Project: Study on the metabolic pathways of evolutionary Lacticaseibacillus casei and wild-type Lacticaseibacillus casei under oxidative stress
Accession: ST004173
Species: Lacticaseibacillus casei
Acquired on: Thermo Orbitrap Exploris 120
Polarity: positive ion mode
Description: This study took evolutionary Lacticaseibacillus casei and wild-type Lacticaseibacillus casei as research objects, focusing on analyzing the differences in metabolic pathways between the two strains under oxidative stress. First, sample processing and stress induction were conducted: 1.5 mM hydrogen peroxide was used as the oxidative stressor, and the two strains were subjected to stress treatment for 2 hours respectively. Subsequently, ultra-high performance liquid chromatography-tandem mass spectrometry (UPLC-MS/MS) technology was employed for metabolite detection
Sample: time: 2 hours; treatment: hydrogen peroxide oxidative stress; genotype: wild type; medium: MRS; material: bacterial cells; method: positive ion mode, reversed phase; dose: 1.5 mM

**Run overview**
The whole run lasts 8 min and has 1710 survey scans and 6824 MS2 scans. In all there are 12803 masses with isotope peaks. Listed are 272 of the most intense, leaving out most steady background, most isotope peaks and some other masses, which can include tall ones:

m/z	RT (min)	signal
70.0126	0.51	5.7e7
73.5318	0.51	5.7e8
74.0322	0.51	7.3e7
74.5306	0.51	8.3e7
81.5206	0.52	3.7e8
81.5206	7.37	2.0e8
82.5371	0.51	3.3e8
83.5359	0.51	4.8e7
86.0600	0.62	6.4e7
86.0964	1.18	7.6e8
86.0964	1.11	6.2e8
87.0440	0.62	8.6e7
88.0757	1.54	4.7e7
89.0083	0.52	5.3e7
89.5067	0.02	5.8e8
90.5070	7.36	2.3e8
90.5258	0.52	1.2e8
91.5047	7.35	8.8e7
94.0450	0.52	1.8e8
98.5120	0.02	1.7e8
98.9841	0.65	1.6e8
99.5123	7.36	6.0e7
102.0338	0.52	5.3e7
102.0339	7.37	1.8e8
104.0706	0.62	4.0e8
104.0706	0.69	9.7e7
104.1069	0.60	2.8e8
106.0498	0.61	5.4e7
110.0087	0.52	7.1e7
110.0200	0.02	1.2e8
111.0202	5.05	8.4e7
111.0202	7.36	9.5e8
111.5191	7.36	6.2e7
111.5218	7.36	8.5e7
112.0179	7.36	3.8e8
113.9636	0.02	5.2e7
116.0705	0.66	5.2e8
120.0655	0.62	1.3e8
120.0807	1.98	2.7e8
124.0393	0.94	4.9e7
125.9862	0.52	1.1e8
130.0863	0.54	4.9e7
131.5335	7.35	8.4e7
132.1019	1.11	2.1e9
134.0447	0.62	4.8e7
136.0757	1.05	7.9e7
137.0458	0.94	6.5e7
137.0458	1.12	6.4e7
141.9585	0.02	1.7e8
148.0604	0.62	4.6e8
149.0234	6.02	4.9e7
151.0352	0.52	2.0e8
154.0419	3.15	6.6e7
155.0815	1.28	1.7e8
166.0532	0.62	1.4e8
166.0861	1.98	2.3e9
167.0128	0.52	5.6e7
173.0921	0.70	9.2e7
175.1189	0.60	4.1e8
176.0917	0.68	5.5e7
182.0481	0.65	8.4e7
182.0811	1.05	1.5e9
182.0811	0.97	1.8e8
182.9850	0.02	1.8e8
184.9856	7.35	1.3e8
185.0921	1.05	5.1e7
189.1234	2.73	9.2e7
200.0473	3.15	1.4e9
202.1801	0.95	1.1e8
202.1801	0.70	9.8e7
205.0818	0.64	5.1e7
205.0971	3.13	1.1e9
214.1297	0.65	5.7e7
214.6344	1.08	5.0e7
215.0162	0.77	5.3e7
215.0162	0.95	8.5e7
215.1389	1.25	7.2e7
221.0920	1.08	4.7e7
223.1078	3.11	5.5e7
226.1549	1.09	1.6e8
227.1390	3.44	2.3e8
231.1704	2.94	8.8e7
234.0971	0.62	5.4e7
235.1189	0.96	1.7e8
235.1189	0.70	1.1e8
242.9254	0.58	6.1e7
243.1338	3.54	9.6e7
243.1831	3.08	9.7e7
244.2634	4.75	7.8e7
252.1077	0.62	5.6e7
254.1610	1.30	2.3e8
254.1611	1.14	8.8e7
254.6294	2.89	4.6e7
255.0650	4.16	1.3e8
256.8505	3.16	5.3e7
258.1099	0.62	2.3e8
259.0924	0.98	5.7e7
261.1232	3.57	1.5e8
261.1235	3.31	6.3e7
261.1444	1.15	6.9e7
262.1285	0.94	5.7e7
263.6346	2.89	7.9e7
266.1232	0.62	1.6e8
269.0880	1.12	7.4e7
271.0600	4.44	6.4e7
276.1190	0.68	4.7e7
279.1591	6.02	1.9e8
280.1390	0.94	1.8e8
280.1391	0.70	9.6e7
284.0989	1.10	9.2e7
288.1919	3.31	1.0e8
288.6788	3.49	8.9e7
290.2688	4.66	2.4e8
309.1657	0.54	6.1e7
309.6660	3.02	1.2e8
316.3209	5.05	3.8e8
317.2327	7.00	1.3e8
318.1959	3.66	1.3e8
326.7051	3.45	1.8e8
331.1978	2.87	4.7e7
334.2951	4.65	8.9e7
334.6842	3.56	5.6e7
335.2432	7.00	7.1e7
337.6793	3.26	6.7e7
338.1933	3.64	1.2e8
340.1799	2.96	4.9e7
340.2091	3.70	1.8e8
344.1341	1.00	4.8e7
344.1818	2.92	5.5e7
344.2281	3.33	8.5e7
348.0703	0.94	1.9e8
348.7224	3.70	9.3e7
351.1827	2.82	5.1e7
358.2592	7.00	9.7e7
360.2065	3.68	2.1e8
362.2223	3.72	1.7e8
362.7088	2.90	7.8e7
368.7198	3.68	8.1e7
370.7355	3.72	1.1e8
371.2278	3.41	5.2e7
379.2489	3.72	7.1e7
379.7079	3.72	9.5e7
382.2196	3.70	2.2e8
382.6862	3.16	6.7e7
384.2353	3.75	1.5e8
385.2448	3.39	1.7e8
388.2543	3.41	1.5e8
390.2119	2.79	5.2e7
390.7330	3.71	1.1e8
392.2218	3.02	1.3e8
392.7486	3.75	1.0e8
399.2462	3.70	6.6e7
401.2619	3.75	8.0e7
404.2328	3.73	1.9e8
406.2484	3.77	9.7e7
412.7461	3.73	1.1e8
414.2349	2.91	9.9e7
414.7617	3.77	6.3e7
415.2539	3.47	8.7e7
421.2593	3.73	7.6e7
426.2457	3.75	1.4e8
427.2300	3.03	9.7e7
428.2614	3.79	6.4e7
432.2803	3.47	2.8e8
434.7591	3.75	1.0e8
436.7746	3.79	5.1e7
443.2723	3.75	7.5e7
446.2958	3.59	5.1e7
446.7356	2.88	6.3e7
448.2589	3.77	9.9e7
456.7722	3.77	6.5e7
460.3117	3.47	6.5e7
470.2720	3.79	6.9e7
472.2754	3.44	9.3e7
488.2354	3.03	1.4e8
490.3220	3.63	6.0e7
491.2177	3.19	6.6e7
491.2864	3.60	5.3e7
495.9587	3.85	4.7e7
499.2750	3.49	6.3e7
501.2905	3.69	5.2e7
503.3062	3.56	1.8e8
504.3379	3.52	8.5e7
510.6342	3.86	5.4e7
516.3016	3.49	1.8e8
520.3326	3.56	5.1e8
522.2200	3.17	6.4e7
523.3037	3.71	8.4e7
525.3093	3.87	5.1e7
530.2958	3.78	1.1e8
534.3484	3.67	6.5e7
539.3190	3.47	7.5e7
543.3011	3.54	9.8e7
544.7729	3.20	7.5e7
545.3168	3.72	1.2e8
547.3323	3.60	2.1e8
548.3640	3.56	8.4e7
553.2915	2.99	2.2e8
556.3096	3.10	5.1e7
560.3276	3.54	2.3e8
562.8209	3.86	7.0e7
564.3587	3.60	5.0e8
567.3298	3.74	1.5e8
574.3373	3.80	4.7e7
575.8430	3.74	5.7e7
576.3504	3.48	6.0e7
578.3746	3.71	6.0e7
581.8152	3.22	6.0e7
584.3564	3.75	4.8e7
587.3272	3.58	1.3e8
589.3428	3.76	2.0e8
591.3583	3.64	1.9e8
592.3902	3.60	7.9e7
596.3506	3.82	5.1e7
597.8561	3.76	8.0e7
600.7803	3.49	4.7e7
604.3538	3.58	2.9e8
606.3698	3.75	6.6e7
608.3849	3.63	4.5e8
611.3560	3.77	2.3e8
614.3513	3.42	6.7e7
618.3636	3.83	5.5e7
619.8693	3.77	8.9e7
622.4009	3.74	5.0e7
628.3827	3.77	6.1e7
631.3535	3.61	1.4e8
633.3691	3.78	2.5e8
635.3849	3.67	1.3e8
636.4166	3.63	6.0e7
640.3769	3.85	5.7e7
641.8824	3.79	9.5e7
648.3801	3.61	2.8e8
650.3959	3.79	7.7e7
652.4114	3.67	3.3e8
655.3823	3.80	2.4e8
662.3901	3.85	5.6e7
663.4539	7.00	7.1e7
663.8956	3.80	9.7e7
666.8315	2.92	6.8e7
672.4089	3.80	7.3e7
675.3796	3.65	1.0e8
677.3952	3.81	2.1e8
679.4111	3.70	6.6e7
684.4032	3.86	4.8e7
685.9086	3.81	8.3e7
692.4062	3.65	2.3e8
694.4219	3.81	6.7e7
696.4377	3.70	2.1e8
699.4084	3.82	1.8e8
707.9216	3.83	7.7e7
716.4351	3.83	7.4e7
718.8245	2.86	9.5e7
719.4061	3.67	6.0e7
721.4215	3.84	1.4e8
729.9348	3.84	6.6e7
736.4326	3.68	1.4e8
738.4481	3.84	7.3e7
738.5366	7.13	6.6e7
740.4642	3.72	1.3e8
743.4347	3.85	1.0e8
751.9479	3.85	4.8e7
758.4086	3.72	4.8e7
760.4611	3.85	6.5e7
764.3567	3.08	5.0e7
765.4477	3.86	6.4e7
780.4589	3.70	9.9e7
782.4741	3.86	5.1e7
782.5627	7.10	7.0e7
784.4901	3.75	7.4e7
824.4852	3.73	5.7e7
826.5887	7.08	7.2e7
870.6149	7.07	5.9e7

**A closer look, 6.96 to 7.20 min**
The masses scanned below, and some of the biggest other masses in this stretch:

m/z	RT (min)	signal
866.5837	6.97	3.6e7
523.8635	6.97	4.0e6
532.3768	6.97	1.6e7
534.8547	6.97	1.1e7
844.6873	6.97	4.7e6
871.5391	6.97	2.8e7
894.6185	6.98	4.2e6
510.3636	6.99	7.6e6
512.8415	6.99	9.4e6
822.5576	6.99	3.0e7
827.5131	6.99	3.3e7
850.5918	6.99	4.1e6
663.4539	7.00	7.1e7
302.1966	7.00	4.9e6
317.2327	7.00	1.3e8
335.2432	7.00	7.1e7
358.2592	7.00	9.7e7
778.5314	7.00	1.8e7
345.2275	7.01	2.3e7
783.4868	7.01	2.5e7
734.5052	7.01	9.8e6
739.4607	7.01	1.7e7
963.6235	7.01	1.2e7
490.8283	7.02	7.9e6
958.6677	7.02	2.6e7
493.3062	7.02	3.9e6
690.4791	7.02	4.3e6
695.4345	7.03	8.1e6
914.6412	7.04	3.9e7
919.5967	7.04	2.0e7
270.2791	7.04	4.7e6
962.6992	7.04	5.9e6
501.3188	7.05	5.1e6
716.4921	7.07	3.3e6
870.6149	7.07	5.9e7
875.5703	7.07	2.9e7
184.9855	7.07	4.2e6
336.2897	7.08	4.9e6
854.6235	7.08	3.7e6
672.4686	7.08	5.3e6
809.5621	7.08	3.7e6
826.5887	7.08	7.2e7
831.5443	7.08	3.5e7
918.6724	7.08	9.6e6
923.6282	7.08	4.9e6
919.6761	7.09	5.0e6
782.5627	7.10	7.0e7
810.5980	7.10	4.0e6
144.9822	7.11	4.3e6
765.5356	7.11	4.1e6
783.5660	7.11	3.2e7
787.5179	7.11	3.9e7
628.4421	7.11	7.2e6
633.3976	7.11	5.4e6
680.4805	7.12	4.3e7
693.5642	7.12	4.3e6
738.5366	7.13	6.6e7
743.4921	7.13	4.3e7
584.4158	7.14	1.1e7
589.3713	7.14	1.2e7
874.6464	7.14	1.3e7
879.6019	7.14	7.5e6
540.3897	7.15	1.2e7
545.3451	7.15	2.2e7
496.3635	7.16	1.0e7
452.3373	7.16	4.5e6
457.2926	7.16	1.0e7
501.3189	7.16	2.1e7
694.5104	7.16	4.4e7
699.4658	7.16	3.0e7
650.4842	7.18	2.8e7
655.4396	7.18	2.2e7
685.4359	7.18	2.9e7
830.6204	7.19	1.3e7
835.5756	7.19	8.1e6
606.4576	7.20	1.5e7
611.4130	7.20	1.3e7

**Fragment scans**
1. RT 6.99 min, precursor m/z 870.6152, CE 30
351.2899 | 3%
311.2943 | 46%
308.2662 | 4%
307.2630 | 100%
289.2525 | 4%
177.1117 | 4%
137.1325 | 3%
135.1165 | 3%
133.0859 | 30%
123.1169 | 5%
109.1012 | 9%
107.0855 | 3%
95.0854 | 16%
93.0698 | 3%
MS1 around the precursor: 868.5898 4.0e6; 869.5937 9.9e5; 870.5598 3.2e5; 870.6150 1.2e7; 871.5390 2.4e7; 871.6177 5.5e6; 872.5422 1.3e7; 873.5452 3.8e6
By mass alone: 133.0859 C6H13O3+, 109.1012 C8H13+, 95.0854 C7H11+. Often a marker: 133.0859 (polyethylene glycol unit); isomers are possible.

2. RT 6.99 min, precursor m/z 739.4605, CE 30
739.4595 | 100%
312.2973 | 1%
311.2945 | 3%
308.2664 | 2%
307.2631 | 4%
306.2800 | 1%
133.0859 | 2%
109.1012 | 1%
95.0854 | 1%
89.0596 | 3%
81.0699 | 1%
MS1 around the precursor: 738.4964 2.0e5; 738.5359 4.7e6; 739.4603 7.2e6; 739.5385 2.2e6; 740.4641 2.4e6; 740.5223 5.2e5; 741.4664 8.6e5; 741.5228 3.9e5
By mass alone: 133.0859 C6H13O3+, 109.1012 C8H13+, 95.0854 C7H11+, 89.0596 C4H9O2+, 81.0699 C6H9+. Often a marker: 133.0859 (polyethylene glycol unit), 89.0596 (polyethylene glycol unit); isomers are possible.

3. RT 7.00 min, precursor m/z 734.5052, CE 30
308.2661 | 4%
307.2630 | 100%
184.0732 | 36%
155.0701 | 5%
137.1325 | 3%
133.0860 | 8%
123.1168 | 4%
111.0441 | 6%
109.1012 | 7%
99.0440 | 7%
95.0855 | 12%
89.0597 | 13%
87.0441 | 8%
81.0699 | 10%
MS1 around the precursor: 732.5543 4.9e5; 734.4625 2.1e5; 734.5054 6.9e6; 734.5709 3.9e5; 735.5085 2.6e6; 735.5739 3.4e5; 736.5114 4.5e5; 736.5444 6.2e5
By mass alone: 133.0860 C6H13O3+, 111.0441 C6H7O2+, 109.1012 C8H13+, 99.0440 C5H7O2+, 95.0855 C7H11+, 89.0597 C4H9O2+, 87.0441 C4H7O2+, 81.0699 C6H9+.

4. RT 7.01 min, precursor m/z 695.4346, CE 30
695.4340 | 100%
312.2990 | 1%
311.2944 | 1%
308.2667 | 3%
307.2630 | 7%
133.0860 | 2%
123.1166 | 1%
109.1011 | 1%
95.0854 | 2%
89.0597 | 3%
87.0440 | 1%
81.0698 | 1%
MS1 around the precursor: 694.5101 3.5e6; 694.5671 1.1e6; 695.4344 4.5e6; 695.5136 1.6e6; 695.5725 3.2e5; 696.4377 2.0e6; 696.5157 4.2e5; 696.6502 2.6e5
Tentative composition C36H64NaO11+. Another ion of the same compound would help confirm this.
Fragment ions:
81.0698 = C6H9+
87.0440 = C4H7O2+
89.0597 = C4H9O2+
95.0854 = C7H11+
109.1011 = C8H13+
123.1166 = C9H15+
133.0860 = C6H13O3+
307.2630 = C20H35O2+
311.2944 = C20H39O2+
695.4340 = precursor

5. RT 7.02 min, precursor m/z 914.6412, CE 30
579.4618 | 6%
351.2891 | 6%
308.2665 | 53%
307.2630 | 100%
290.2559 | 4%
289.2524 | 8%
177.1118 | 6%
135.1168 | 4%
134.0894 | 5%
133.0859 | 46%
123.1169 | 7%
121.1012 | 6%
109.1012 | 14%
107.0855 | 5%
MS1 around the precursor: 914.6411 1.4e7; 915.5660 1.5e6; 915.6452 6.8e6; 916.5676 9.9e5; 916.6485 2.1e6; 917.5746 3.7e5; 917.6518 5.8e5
By mass alone: 133.0859 C6H13O3+, 123.1169 C9H15+, 121.1012 C9H13+, 109.1012 C8H13+, 107.0855 C8H11+. Often a marker: 133.0859 (polyethylene glycol unit); isomers are possible.

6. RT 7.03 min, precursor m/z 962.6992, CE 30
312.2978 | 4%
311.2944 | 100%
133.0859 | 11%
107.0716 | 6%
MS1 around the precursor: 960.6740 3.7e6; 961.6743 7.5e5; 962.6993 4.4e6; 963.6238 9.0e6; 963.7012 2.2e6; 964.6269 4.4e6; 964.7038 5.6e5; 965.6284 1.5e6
C48H100NO17+; most likely C48H96O17 as [M+NH4]+. No structure assigned.
Fragment ions:
133.0859 = C6H13O3+
311.2944 = C20H39O2+
Chance of each structure for C48H96O17 [M+NH4]+:
CCCCCCCCCCCCCCCCCC(=O)OCCOCCOCCOCCOCCOCCOCCOCCOCCOCCOCCOCCOCCOCCOCCO (in silico) 0.16
other 0.84

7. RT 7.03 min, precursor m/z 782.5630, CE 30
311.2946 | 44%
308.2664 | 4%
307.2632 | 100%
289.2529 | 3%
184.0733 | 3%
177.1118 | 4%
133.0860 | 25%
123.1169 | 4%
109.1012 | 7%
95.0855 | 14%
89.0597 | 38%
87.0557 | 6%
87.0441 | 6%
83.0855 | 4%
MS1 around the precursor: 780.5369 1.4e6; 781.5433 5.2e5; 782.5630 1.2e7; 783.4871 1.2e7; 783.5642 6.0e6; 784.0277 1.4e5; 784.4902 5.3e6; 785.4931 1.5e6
C40H80NO13+; most likely C40H76O13 as [M+NH4]+. No structure assigned. This scan alone may not settle the call.
Fragment ions:
87.0441 = C4H7O2+
89.0597 = C4H9O2+
95.0855 = C7H11+
109.1012 = C8H13+
123.1169 = C9H15+
133.0860 = C6H13O3+
307.2632 = C20H35O2+
311.2946 = C20H39O2+
Chance of each structure for C40H76O13 [M+NH4]+:
CCCCCC=CCC=CCCCCCCCC(=O)OCCOCCOCCOCCOCCOCCOCCOCCOCCOCCOCCO (in silico) 0.14
other 0.86

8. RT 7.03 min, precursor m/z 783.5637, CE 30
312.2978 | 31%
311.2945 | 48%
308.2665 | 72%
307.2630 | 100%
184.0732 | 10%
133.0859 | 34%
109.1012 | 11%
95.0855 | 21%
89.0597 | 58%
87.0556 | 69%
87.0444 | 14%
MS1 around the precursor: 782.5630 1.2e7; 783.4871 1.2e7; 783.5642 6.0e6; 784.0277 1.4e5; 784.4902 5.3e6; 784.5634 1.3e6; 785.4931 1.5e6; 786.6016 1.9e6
Tentative composition C40H80NO13+. What was isolated is the M+1 isotope of that ion. The spectrum may be mixed.

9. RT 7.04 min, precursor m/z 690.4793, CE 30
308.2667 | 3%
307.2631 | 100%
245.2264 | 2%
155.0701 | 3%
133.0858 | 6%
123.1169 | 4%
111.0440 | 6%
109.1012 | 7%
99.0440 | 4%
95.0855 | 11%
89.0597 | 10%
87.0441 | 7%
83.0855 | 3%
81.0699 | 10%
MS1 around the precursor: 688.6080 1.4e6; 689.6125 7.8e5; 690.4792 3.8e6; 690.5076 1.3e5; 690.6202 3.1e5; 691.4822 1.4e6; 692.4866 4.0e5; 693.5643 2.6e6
C36H68NO11+; most likely C36H64O11 as [M+NH4]+. No structure assigned.
Fragment ions:
81.0699 = C6H9+
87.0441 = C4H7O2+
89.0597 = C4H9O2+
95.0855 = C7H11+
99.0440 = C5H7O2+
109.1012 = C8H13+
111.0440 = C6H7O2+
133.0858 = C6H13O3+
307.2631 = C20H35O2+

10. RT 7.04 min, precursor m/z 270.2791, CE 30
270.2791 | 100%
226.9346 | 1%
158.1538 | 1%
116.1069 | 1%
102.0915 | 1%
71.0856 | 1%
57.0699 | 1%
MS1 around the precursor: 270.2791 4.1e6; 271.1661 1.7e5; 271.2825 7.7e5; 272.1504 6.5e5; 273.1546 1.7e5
C17H36NO+; most likely C17H35NO as [M+H]+. No structure assigned.
Fragment ions:
57.0699 = C4H9+
71.0856 = C5H11+
102.0915 = C5H12NO+
116.1069 = C6H14NO+
158.1538 = C9H20NO+
270.2791 = precursor
Chance of each structure for C17H35NO [M+H]+:
N,N-bis(2-ethylhexyl)formamide, CCCCC(CC)CN(C=O)CC(CC)CCCC 0.27
N,N-dioctylformamide, CCCCCCCCN(C=O)CCCCCCCC 0.06
N-octylnonanamide, CCCCCCCCNC(=O)CCCCCCCC 0.04
other 0.63

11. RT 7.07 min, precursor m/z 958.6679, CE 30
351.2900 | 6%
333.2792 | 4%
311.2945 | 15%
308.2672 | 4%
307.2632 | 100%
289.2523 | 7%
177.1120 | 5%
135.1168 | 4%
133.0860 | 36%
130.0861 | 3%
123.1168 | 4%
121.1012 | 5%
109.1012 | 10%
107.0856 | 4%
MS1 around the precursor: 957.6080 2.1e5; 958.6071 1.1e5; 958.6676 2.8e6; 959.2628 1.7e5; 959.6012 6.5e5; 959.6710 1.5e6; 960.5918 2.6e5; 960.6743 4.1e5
By mass alone: 133.0860 C6H13O3+, 109.1012 C8H13+. Often a marker: 133.0860 (polyethylene glycol unit); isomers are possible.

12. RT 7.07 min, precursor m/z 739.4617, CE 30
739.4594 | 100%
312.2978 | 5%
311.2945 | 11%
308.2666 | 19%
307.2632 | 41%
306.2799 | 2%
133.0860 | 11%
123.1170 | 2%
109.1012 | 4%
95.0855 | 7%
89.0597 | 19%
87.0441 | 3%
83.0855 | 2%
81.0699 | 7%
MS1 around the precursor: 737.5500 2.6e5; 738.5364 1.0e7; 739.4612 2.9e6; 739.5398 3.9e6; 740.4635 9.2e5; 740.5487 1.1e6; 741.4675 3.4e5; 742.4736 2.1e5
Tentative composition C40H67O12+. This spectrum alone may not be enough to confirm it. The spectrum may be mixed.
Fragment ions:
81.0699 = C6H9+
83.0855 = C6H11+
87.0441 = C4H7O2+
89.0597 = C4H9O2+
95.0855 = C7H11+
109.1012 = C8H13+
123.1170 = C9H15+
133.0860 = C6H13O3+
307.2632 = C20H35O2+
311.2945 = C20H39O2+
739.4594 = precursor

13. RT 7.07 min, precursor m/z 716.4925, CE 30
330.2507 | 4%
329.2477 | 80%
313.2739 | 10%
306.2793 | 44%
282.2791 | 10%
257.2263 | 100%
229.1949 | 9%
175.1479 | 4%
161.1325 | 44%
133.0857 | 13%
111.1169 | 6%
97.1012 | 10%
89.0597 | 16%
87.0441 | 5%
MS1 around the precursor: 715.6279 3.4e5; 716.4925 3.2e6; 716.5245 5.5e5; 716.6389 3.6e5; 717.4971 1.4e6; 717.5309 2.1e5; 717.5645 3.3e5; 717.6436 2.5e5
The ion is C36H71NNaO11+. Another ion of the same compound would help confirm this.
Fragment ions:
87.0441 = C4H7O2+
89.0597 = C4H9O2+
97.1012 = C7H13+
111.1169 = C8H15+
133.0857 = C6H13O3+
161.1325 = C12H17+
175.1479 = C13H19+
229.1949 = C17H25+
257.2263 = C19H29+
282.2791 = C18H36NO+
306.2793 = C20H36NO+
313.2739 = C19H37O3+
329.2477 = C22H33O2+

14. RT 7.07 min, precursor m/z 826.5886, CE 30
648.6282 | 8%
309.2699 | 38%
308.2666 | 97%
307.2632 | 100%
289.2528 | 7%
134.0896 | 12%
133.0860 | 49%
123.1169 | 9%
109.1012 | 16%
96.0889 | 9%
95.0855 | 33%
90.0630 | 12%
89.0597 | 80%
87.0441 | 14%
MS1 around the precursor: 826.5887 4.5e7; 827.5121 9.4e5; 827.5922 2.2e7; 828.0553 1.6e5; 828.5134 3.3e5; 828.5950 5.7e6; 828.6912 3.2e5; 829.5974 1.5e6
C42H84NO14+; most likely C42H80O14 as [M+NH4]+. No structure assigned. This scan alone may not settle the call.
Fragment ions:
87.0441 = C4H7O2+
89.0597 = C4H9O2+
95.0855 = C7H11+
109.1012 = C8H13+
123.1169 = C9H15+
133.0860 = C6H13O3+
289.2528 = C20H33O+
307.2632 = C20H35O2+
Chance of each structure for C42H80O14 [M+NH4]+:
CCCCCC=CCC=CCCCCCCCC(=O)OCCOCCOCCOCCOCCOCCOCCOCCOCCOCCOCCOCCO (in silico) 0.13
other 0.87

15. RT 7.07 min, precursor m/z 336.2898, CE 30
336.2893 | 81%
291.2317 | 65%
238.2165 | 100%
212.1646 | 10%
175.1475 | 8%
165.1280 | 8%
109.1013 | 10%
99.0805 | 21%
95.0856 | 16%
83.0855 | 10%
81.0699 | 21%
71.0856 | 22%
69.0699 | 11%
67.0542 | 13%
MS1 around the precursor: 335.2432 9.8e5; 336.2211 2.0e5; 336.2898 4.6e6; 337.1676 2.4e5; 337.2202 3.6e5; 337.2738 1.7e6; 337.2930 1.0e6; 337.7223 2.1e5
C21H38NO2+; most likely C21H37NO2 as [M+H]+. No structure assigned.
Fragment ions:
67.0542 = C5H7+
69.0699 = C5H9+
71.0856 = C5H11+
81.0699 = C6H9+
83.0855 = C6H11+
95.0856 = C7H11+
99.0805 = C6H11O+
109.1013 = C8H13+
165.1280 = C11H17O+
175.1475 = C13H19+
212.1646 = C12H22NO2+
238.2165 = C15H28NO+
291.2317 = C19H31O2+
336.2893 = precursor

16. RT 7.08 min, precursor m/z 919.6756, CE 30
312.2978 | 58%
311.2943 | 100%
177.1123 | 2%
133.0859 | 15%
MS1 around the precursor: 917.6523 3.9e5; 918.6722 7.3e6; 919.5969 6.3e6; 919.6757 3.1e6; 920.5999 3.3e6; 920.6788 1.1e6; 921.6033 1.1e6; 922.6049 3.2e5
[M+NH4]+ of C46H92O16; a weak lead is CCCCCCCCCCCCCCCCCC(=O)OCCOCCOCCOCCOCCOCCOCCOCCOCCOCCOCCOCCOCCOCCO or something close to it. What was isolated is the M+1 isotope of that ion. The spectrum may be mixed.

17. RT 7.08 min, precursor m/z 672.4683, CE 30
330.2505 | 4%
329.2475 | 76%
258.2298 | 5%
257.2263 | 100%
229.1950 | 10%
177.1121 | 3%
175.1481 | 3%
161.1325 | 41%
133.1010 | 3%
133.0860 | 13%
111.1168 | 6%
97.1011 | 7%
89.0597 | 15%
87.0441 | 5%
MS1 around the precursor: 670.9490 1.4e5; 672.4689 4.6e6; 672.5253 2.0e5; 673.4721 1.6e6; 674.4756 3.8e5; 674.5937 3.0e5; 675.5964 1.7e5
C36H66NO10+; most likely C36H62O10 as [M+NH4]+. No structure assigned.
Fragment ions:
87.0441 = C4H7O2+
97.1011 = C7H13+
111.1168 = C8H15+
161.1325 = C12H17+
229.1950 = C17H25+
257.2263 = C19H29+
329.2475 = C22H33O2+

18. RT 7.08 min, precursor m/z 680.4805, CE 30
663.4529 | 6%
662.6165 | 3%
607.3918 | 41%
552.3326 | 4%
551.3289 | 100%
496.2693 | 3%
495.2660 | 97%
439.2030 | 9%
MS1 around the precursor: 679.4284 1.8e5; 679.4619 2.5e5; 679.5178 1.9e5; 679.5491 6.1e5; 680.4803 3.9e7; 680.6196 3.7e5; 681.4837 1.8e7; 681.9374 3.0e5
[M+NH4]+ of C42H63O4P; best candidate, uncertain: Tris(2,4-di-tert-butylphenyl)phosphate, CC(C)(C)c1ccc(OP(=O)(Oc2ccc(C(C)(C)C)cc2C(C)(C)C)Oc2ccc(C(C)(C)C)cc2C(C)(C)C)c(C(C)(C)C)c1.
Fragment ions:
439.2030 = C26H32O4P+
495.2660 = C30H40O4P+
551.3289 = C34H48O4P+
607.3918 = C38H56O4P+
663.4529 = C42H64O4P+
Chance of each structure for C42H63O4P [M+NH4]+:
Tris(2,4-di-tert-butylphenyl)phosphate, CC(C)(C)c1ccc(OP(=O)(Oc2ccc(C(C)(C)C)cc2C(C)(C)C)Oc2ccc(C(C)(C)C)cc2C(C)(C)C)c(C(C)(C)C)c1 0.63
other 0.37

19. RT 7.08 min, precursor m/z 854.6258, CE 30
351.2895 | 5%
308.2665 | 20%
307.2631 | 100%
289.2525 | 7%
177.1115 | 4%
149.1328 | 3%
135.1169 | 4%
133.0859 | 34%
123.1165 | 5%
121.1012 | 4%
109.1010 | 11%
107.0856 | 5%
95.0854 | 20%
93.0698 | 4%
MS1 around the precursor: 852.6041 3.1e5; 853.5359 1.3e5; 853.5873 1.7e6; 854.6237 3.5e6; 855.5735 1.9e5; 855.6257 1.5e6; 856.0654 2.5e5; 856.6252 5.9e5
By mass alone: 133.0859 C6H13O3+, 109.1010 C8H13+, 95.0854 C7H11+. Often a marker: 133.0859 (polyethylene glycol unit); isomers are possible.

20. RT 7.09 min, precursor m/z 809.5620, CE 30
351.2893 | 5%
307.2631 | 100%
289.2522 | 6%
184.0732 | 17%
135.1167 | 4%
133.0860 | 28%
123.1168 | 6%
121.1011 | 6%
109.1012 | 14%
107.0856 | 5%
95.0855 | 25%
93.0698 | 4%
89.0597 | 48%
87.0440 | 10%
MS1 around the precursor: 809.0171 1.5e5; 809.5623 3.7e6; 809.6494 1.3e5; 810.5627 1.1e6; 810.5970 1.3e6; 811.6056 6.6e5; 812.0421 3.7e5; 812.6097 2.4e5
Comes out with scan 14, and the two masses fit one molecule, C42H80O14, as [M+NH4]+ there and [M+H]+ here. The ion is then C42H81O14+.
Fragment ions:
87.0440 = C4H7O2+
89.0597 = C4H9O2+
93.0698 = C7H9+
95.0855 = C7H11+
107.0856 = C8H11+
109.1012 = C8H13+
121.1011 = C9H13+
123.1168 = C9H15+
133.0860 = C6H13O3+
135.1167 = C10H15+
289.2522 = C20H33O+
307.2631 = C20H35O2+
351.2893 = C22H39O3+

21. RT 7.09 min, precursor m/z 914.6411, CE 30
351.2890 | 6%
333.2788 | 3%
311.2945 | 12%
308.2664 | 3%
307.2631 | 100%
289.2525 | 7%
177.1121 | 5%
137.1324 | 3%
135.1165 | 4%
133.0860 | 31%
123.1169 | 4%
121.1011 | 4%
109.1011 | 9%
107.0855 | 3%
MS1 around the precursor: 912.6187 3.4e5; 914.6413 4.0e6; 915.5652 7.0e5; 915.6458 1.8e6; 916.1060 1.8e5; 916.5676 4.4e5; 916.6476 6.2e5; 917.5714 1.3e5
By mass alone: 133.0860 C6H13O3+, 109.1011 C8H13+. Often a marker: 133.0860 (polyethylene glycol unit); isomers are possible.

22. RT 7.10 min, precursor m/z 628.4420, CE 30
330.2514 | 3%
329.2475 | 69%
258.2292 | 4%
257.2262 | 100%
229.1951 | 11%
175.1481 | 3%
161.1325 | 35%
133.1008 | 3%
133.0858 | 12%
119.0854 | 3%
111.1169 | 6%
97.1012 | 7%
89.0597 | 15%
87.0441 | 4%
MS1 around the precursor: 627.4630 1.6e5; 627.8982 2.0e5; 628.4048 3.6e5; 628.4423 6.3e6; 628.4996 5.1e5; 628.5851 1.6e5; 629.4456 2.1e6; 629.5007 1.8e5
C34H62NO9+; most likely C34H58O9 as [M+NH4]+. No structure assigned. Likely class: Prenol lipids.
Fragment ions:
97.1012 = C7H13+
111.1169 = C8H15+
161.1325 = C12H17+
229.1951 = C17H25+
257.2262 = C19H29+
329.2475 = C22H33O2+
Chance of each structure for C34H58O9 [M+NH4]+:
CC(C)C1=CC2=CCC3C(C)(C(=O)OCCOCCOCCOCCOCCOCCOCCO)CCCC3(C)C2CC1 (in silico) 0.17
other 0.83

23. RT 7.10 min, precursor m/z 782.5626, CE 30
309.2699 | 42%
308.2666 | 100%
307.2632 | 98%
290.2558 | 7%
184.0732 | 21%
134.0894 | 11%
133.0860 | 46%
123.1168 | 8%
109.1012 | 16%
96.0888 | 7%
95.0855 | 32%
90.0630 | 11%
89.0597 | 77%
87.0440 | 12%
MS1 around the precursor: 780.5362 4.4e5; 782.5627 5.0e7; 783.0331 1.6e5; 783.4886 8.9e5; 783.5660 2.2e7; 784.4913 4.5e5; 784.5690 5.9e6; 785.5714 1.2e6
C40H80NO13+; most likely C40H76O13 as [M+NH4]+. No structure assigned. This scan alone may not settle the call.
Fragment ions:
87.0440 = C4H7O2+
89.0597 = C4H9O2+
95.0855 = C7H11+
109.1012 = C8H13+
123.1168 = C9H15+
133.0860 = C6H13O3+
307.2632 = C20H35O2+
Chance of each structure for C40H76O13 [M+NH4]+:
CCCCCC=CCC=CCCCCCCCC(=O)OCCOCCOCCOCCOCCOCCOCCOCCOCCOCCOCCO (in silico) 0.14
other 0.86

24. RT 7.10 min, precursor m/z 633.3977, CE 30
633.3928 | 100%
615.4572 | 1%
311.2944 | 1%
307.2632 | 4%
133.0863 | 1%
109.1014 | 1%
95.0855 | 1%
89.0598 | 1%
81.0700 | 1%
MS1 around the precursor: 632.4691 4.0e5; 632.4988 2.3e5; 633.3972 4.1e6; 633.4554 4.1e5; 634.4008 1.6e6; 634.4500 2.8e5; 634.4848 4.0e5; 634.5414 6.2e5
Elutes with scan 22, and the two masses fit one molecule, C34H58O9, as [M+NH4]+ there and [M+Na]+ here. Going by this scan only: Ranked ion formulas (unconfirmed): C34H58NaO9+, score 0.41. By mass alone: 133.0863 C6H13O3+, 109.1014 C8H13+, 95.0855 C7H11+, 89.0598 C4H9O2+, 81.0700 C6H9+. Often a marker: 133.0863 (polyethylene glycol unit), 89.0598 (polyethylene glycol unit); isomers are possible.

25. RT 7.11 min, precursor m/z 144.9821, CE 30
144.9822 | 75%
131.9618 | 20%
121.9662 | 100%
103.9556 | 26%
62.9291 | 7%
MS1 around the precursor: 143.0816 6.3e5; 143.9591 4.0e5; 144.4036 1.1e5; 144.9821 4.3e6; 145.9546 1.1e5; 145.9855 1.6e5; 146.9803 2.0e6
Reads as inorganic or metal-containing ion.

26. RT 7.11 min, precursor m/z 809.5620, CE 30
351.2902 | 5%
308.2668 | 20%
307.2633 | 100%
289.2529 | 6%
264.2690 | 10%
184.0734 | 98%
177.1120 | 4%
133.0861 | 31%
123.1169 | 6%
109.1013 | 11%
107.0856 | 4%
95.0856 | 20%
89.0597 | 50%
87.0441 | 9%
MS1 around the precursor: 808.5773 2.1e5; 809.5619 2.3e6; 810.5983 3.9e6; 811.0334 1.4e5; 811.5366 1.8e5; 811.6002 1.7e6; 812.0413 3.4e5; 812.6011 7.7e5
Comes out with scan 14, and the two masses fit one molecule, C42H80O14, as [M+NH4]+ there and [M+H]+ here. Going by this scan only: By mass alone: 133.0861 C6H13O3+, 123.1169 C9H15+, 109.1013 C8H13+, 95.0856 C7H11+, 89.0597 C4H9O2+, 87.0441 C4H7O2+. Often a marker: 133.0861 (polyethylene glycol unit), 89.0597 (polyethylene glycol unit); isomers are possible.

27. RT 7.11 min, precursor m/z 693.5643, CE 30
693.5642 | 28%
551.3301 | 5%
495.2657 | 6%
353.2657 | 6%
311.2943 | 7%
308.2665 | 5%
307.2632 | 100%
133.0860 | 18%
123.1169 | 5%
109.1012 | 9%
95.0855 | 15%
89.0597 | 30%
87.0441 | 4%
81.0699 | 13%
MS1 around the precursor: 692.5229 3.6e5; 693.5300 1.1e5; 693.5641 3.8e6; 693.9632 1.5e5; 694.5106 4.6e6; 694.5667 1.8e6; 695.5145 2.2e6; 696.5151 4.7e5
Tentative composition C40H78NaO7+.
Fragment ions:
81.0699 = C6H9+
95.0855 = C7H11+
109.1012 = C8H13+
123.1169 = C9H15+
307.2632 = C20H35O2+
311.2943 = C20H39O2+
353.2657 = C19H38NaO4+
693.5642 = precursor

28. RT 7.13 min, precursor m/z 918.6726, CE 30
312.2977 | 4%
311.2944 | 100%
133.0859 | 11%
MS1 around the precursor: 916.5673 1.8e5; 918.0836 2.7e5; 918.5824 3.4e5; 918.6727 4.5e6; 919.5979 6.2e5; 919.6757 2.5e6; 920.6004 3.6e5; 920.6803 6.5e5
[M+NH4]+ of C46H92O16; a weak lead is CCCCCCCCCCCCCCCCCC(=O)OCCOCCOCCOCCOCCOCCOCCOCCOCCOCCOCCOCCOCCOCCO or something close to it.
Fragment ions:
133.0859 = C6H13O3+
311.2944 = C20H39O2+

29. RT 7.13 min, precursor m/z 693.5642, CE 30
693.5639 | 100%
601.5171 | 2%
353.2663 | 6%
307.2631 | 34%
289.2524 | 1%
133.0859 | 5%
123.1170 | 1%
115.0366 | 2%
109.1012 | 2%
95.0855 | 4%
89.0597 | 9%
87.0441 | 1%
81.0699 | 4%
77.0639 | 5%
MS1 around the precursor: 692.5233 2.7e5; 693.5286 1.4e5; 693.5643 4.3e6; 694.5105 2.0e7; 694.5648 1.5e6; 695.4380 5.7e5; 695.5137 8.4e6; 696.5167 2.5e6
Tentative composition C40H78NaO7+.
Fragment ions:
81.0699 = C6H9+
95.0855 = C7H11+
109.1012 = C8H13+
115.0366 = C3H8NaO3+
123.1170 = C9H15+
289.2524 = C20H33O+
307.2631 = C20H35O2+
353.2663 = C19H38NaO4+
601.5171 = C37H70NaO4+
693.5639 = precursor

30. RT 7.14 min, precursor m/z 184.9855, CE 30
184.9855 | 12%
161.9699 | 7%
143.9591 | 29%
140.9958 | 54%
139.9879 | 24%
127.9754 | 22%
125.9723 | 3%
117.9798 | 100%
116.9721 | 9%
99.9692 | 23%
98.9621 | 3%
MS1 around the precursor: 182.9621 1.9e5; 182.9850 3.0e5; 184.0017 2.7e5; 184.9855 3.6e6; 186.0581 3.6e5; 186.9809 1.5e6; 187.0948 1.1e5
Reads as inorganic or metal-containing ion.

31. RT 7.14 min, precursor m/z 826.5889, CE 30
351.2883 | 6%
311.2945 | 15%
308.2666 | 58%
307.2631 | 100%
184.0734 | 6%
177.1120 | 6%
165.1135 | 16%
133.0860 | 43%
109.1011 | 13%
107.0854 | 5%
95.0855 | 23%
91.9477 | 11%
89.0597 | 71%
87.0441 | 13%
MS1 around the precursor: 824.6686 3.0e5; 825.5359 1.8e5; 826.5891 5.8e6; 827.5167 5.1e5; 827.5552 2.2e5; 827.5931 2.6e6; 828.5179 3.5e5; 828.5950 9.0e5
C42H84NO14+; most likely C42H80O14 as [M+NH4]+. No structure assigned. This scan alone may not settle the call.
Fragment ions:
87.0441 = C4H7O2+
89.0597 = C4H9O2+
95.0855 = C7H11+
107.0854 = C8H11+
109.1011 = C8H13+
133.0860 = C6H13O3+
177.1120 = C8H17O4+
307.2631 = C20H35O2+
311.2945 = C20H39O2+
351.2883 = C22H39O3+
Chance of each structure for C42H80O14 [M+NH4]+:
CCCCCC=CCC=CCCCCCCCC(=O)OCCOCCOCCOCCOCCOCCOCCOCCOCCOCCOCCOCCO (in silico) 0.13
other 0.87

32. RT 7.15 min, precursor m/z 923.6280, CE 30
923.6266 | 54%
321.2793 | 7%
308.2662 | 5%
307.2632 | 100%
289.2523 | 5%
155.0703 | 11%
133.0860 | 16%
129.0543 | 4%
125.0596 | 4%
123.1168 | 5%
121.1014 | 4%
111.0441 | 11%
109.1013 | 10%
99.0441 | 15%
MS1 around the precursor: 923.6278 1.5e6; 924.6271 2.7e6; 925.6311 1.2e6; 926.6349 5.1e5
Comes out with scan 28, and together they fit one molecule, C46H92O16, as [M+NH4]+ there and [M+Na]+ here. Without that clue: By mass alone: 155.0703 C8H11O3+, 133.0860 C6H13O3+, 123.1168 C9H15+, 111.0441 C6H7O2+, 109.1013 C8H13+, 99.0441 C5H7O2+. Often a marker: 133.0860 (polyethylene glycol unit); isomers are possible.

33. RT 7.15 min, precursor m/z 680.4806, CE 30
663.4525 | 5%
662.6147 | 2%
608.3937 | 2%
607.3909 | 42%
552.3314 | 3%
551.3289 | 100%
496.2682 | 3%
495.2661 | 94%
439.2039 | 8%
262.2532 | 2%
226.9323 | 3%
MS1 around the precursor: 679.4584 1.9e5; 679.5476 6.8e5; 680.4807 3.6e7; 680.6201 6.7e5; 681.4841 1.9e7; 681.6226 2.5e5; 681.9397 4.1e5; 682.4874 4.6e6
[M+NH4]+ of C42H63O4P; best candidate, uncertain: Tris(2,4-di-tert-butylphenyl)phosphate, CC(C)(C)c1ccc(OP(=O)(Oc2ccc(C(C)(C)C)cc2C(C)(C)C)Oc2ccc(C(C)(C)C)cc2C(C)(C)C)c(C(C)(C)C)c1.
Fragment ions:
439.2039 = C26H32O4P+
495.2661 = C30H40O4P+
551.3289 = C34H48O4P+
607.3909 = C38H56O4P+
663.4525 = C42H64O4P+
Chance of each structure for C42H63O4P [M+NH4]+:
Tris(2,4-di-tert-butylphenyl)phosphate, CC(C)(C)c1ccc(OP(=O)(Oc2ccc(C(C)(C)C)cc2C(C)(C)C)Oc2ccc(C(C)(C)C)cc2C(C)(C)C)c(C(C)(C)C)c1 0.63
other 0.37

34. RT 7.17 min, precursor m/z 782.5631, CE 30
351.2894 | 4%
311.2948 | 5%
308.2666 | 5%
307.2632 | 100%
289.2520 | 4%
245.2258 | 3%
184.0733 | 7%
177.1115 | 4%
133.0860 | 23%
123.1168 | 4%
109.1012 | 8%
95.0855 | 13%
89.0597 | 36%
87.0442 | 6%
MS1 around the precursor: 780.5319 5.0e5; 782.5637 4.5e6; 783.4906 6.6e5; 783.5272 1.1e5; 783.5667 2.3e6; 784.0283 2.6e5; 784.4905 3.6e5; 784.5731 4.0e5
C40H80NO13+; most likely C40H76O13 as [M+NH4]+. No structure assigned.
Fragment ions:
87.0442 = C4H7O2+
89.0597 = C4H9O2+
95.0855 = C7H11+
109.1012 = C8H13+
133.0860 = C6H13O3+
289.2520 = C20H33O+
307.2632 = C20H35O2+
311.2948 = C20H39O2+
Chance of each structure for C40H76O13 [M+NH4]+:
CCCCCC=CCC=CCCCCCCCC(=O)OCCOCCOCCOCCOCCOCCOCCOCCOCCOCCOCCO (in silico) 0.20
other 0.80

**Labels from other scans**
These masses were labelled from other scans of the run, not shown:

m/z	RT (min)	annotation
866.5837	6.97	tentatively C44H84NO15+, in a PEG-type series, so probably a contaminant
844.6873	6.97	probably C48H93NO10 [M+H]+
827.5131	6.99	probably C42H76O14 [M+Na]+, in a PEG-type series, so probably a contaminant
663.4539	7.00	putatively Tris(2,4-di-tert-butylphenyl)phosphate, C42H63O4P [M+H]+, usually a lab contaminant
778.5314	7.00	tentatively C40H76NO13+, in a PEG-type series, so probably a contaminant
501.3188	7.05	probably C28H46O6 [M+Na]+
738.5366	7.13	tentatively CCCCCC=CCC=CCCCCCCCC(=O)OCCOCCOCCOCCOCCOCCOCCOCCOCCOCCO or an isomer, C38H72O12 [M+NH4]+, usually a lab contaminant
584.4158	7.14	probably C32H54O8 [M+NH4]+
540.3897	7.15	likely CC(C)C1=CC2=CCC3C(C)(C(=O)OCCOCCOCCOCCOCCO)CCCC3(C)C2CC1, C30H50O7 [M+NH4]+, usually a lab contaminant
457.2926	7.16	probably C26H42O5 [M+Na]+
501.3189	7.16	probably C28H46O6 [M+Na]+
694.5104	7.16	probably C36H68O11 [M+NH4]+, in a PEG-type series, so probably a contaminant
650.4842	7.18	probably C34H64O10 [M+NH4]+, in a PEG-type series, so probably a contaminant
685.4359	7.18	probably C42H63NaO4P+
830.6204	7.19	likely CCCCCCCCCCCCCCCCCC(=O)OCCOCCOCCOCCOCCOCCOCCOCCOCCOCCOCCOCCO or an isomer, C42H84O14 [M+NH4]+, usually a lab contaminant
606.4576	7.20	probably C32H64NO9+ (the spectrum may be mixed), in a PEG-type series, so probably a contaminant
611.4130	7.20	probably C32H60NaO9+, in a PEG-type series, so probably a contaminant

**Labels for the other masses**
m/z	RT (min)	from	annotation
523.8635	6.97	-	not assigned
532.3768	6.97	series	probably a PEG-type polymer or detergent, in a series with steps of C2H4O
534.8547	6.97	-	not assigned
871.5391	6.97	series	probably a PEG-type polymer or detergent, in a series with steps of C2H4O
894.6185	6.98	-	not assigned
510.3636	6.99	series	probably a PEG-type polymer or detergent, in a series with steps of C2H4O
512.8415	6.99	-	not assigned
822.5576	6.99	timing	probably [M+NH4]+ of the molecule that gives 827.5131 (C42H76O14), in a PEG-type series, so probably a contaminant
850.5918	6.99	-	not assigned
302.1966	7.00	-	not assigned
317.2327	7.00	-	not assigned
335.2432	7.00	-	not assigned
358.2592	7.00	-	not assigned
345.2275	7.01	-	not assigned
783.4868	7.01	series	probably a PEG-type polymer or detergent, in a series with steps of C2H4O
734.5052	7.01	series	probably a PEG-type polymer or detergent, in a series with steps of C2H4O
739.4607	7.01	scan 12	tentatively C40H67O12+ (the spectrum may be mixed), in a PEG-type series, so probably a contaminant
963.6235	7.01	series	probably a PEG-type polymer or detergent, in a series with steps of C2H4O
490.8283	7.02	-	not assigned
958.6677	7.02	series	probably a PEG-type polymer or detergent, in a series with steps of C2H4O
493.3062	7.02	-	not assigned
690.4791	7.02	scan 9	probably C36H64O11 [M+NH4]+
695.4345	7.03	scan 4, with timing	probably [M+Na]+ of the molecule that gives 690.4791 (C36H64O11)
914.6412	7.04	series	probably a PEG-type polymer or detergent, in a series with steps of C2H4O
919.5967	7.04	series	probably a PEG-type polymer or detergent, in a series with steps of C2H4O
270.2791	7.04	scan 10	probably C17H35NO [M+H]+
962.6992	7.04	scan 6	probably C48H96O17 [M+NH4]+
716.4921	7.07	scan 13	probably C36H71NNaO11+
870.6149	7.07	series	probably a PEG-type polymer or detergent, in a series with steps of C2H4O
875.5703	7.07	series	probably a PEG-type polymer or detergent, in a series with steps of C2H4O
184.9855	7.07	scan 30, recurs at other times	probably an inorganic or metal-containing ion (perhaps background, or a peak's tail)
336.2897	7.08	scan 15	probably C21H37NO2 [M+H]+
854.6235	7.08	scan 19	not assigned
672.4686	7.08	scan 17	probably C36H62O10 [M+NH4]+
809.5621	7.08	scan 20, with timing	probably [M+H]+ of the molecule that gives 826.5887 (C42H80O14), in a PEG-type series, so probably a contaminant
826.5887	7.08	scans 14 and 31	probably C42H80O14 [M+NH4]+, in a PEG-type series, so probably a contaminant
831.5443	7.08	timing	probably [M+Na]+ of the molecule that gives 826.5887 (C42H80O14), in a PEG-type series, so probably a contaminant
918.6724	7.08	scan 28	tentatively CCCCCCCCCCCCCCCCCC(=O)OCCOCCOCCOCCOCCOCCOCCOCCOCCOCCOCCOCCOCCOCCO or an isomer, C46H92O16 [M+NH4]+, usually a lab contaminant
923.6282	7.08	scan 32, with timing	probably [M+Na]+ of the molecule that gives 918.6724 (C46H92O16), usually a lab contaminant
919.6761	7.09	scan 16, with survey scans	probably an isotope peak of 918.6724
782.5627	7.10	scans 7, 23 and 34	probably C40H76O13 [M+NH4]+, in a PEG-type series, so probably a contaminant
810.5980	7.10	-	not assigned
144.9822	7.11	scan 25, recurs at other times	probably an inorganic or metal-containing ion (perhaps background, or a peak's tail)
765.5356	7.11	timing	probably [M+H]+ of the molecule that gives 782.5627 (C40H76O13), in a PEG-type series, so probably a contaminant
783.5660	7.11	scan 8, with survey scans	probably an isotope peak of 782.5627
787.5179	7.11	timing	probably [M+Na]+ of the molecule that gives 782.5627 (C40H76O13), in a PEG-type series, so probably a contaminant
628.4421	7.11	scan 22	probably C34H58O9 [M+NH4]+
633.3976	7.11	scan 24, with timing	probably [M+Na]+ of the molecule that gives 628.4421 (C34H58O9)
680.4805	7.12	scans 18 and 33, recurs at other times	tentatively Tris(2,4-di-tert-butylphenyl)phosphate, C42H63O4P [M+NH4]+, usually a lab contaminant (perhaps background, or a peak's tail)
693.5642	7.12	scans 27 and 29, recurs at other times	tentatively C40H78NaO7+ (perhaps background, or a peak's tail)
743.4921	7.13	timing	probably [M+Na]+ of the molecule that gives 738.5366 (C38H72O12), usually a lab contaminant
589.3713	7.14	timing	probably [M+Na]+ of the molecule that gives 584.4158 (C32H54O8)
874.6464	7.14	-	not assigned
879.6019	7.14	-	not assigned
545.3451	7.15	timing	probably [M+Na]+ of the molecule that gives 540.3897 (C30H50O7), usually a lab contaminant
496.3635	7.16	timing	probably [M+NH4]+ of the molecule that gives 501.3189 (C28H46O6)
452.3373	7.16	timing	probably [M+NH4]+ of the molecule that gives 457.2926 (C26H42O5)
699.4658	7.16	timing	probably [M+Na]+ of the molecule that gives 694.5104 (C36H68O11), in a PEG-type series, so probably a contaminant
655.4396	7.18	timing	probably [M+Na]+ of the molecule that gives 650.4842 (C34H64O10), in a PEG-type series, so probably a contaminant
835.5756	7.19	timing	probably [M+Na]+ of the molecule that gives 830.6204 (C42H84O14), usually a lab contaminant

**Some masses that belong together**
- At 6.99 min, 2 masses probably come from one molecule, C42H76O14, in a PEG-type series, so probably a contaminant: 827.5131 [M+Na]+ and 822.5576 [M+NH4]+.
- At 7.02 min, 2 masses probably come from one molecule, C36H64O11: 690.4791 [M+NH4]+ and 695.4345 [M+Na]+.
- At 7.08 min, 2 masses probably come from one molecule, tentatively CCCCCCCCCCCCCCCCCC(=O)OCCOCCOCCOCCOCCOCCOCCOCCOCCOCCOCCOCCOCCOCCO or an isomer (C46H92O16), usually a lab contaminant: 918.6724 [M+NH4]+ and 923.6282 [M+Na]+.
- At 7.08 min, 3 masses probably come from one molecule, C42H80O14, in a PEG-type series, so probably a contaminant: 826.5887 [M+NH4]+, 809.5621 [M+H]+ and 831.5443 [M+Na]+.
- At 7.10 min, 3 masses probably come from one molecule, C40H76O13, in a PEG-type series, so probably a contaminant: 782.5627 [M+NH4]+, 765.5356 [M+H]+ and 787.5179 [M+Na]+.
- At 7.11 min, 2 masses probably come from one molecule, C34H58O9: 628.4421 [M+NH4]+ and 633.3976 [M+Na]+.
- At 7.13 min, 2 masses probably come from one molecule, tentatively CCCCCC=CCC=CCCCCCCCC(=O)OCCOCCOCCOCCOCCOCCOCCOCCOCCOCCO or an isomer (C38H72O12), usually a lab contaminant: 738.5366 [M+NH4]+ and 743.4921 [M+Na]+.
- At 7.14 min, 2 masses probably come from one molecule, C32H54O8: 584.4158 [M+NH4]+ and 589.3713 [M+Na]+.
- At 7.15 min, 2 masses probably come from one molecule, likely CC(C)C1=CC2=CCC3C(C)(C(=O)OCCOCCOCCOCCOCCO)CCCC3(C)C2CC1 (C30H50O7), usually a lab contaminant: 540.3897 [M+NH4]+ and 545.3451 [M+Na]+.
- At 7.16 min, 2 masses probably come from one molecule, C36H68O11, in a PEG-type series, so probably a contaminant: 694.5104 [M+NH4]+ and 699.4658 [M+Na]+.
- At 7.16 min, 2 masses probably come from one molecule, C28H46O6: 501.3189 [M+Na]+ and 496.3635 [M+NH4]+.
- At 7.16 min, 2 masses probably come from one molecule, C26H42O5: 457.2926 [M+Na]+ and 452.3373 [M+NH4]+.
- At 7.18 min, 2 masses probably come from one molecule, C34H64O10, in a PEG-type series, so probably a contaminant: 650.4842 [M+NH4]+ and 655.4396 [M+Na]+.
- At 7.19 min, 2 masses probably come from one molecule, likely CCCCCCCCCCCCCCCCCC(=O)OCCOCCOCCOCCOCCOCCOCCOCCOCCOCCOCCOCCO or an isomer (C42H84O14), usually a lab contaminant: 830.6204 [M+NH4]+ and 835.5756 [M+Na]+.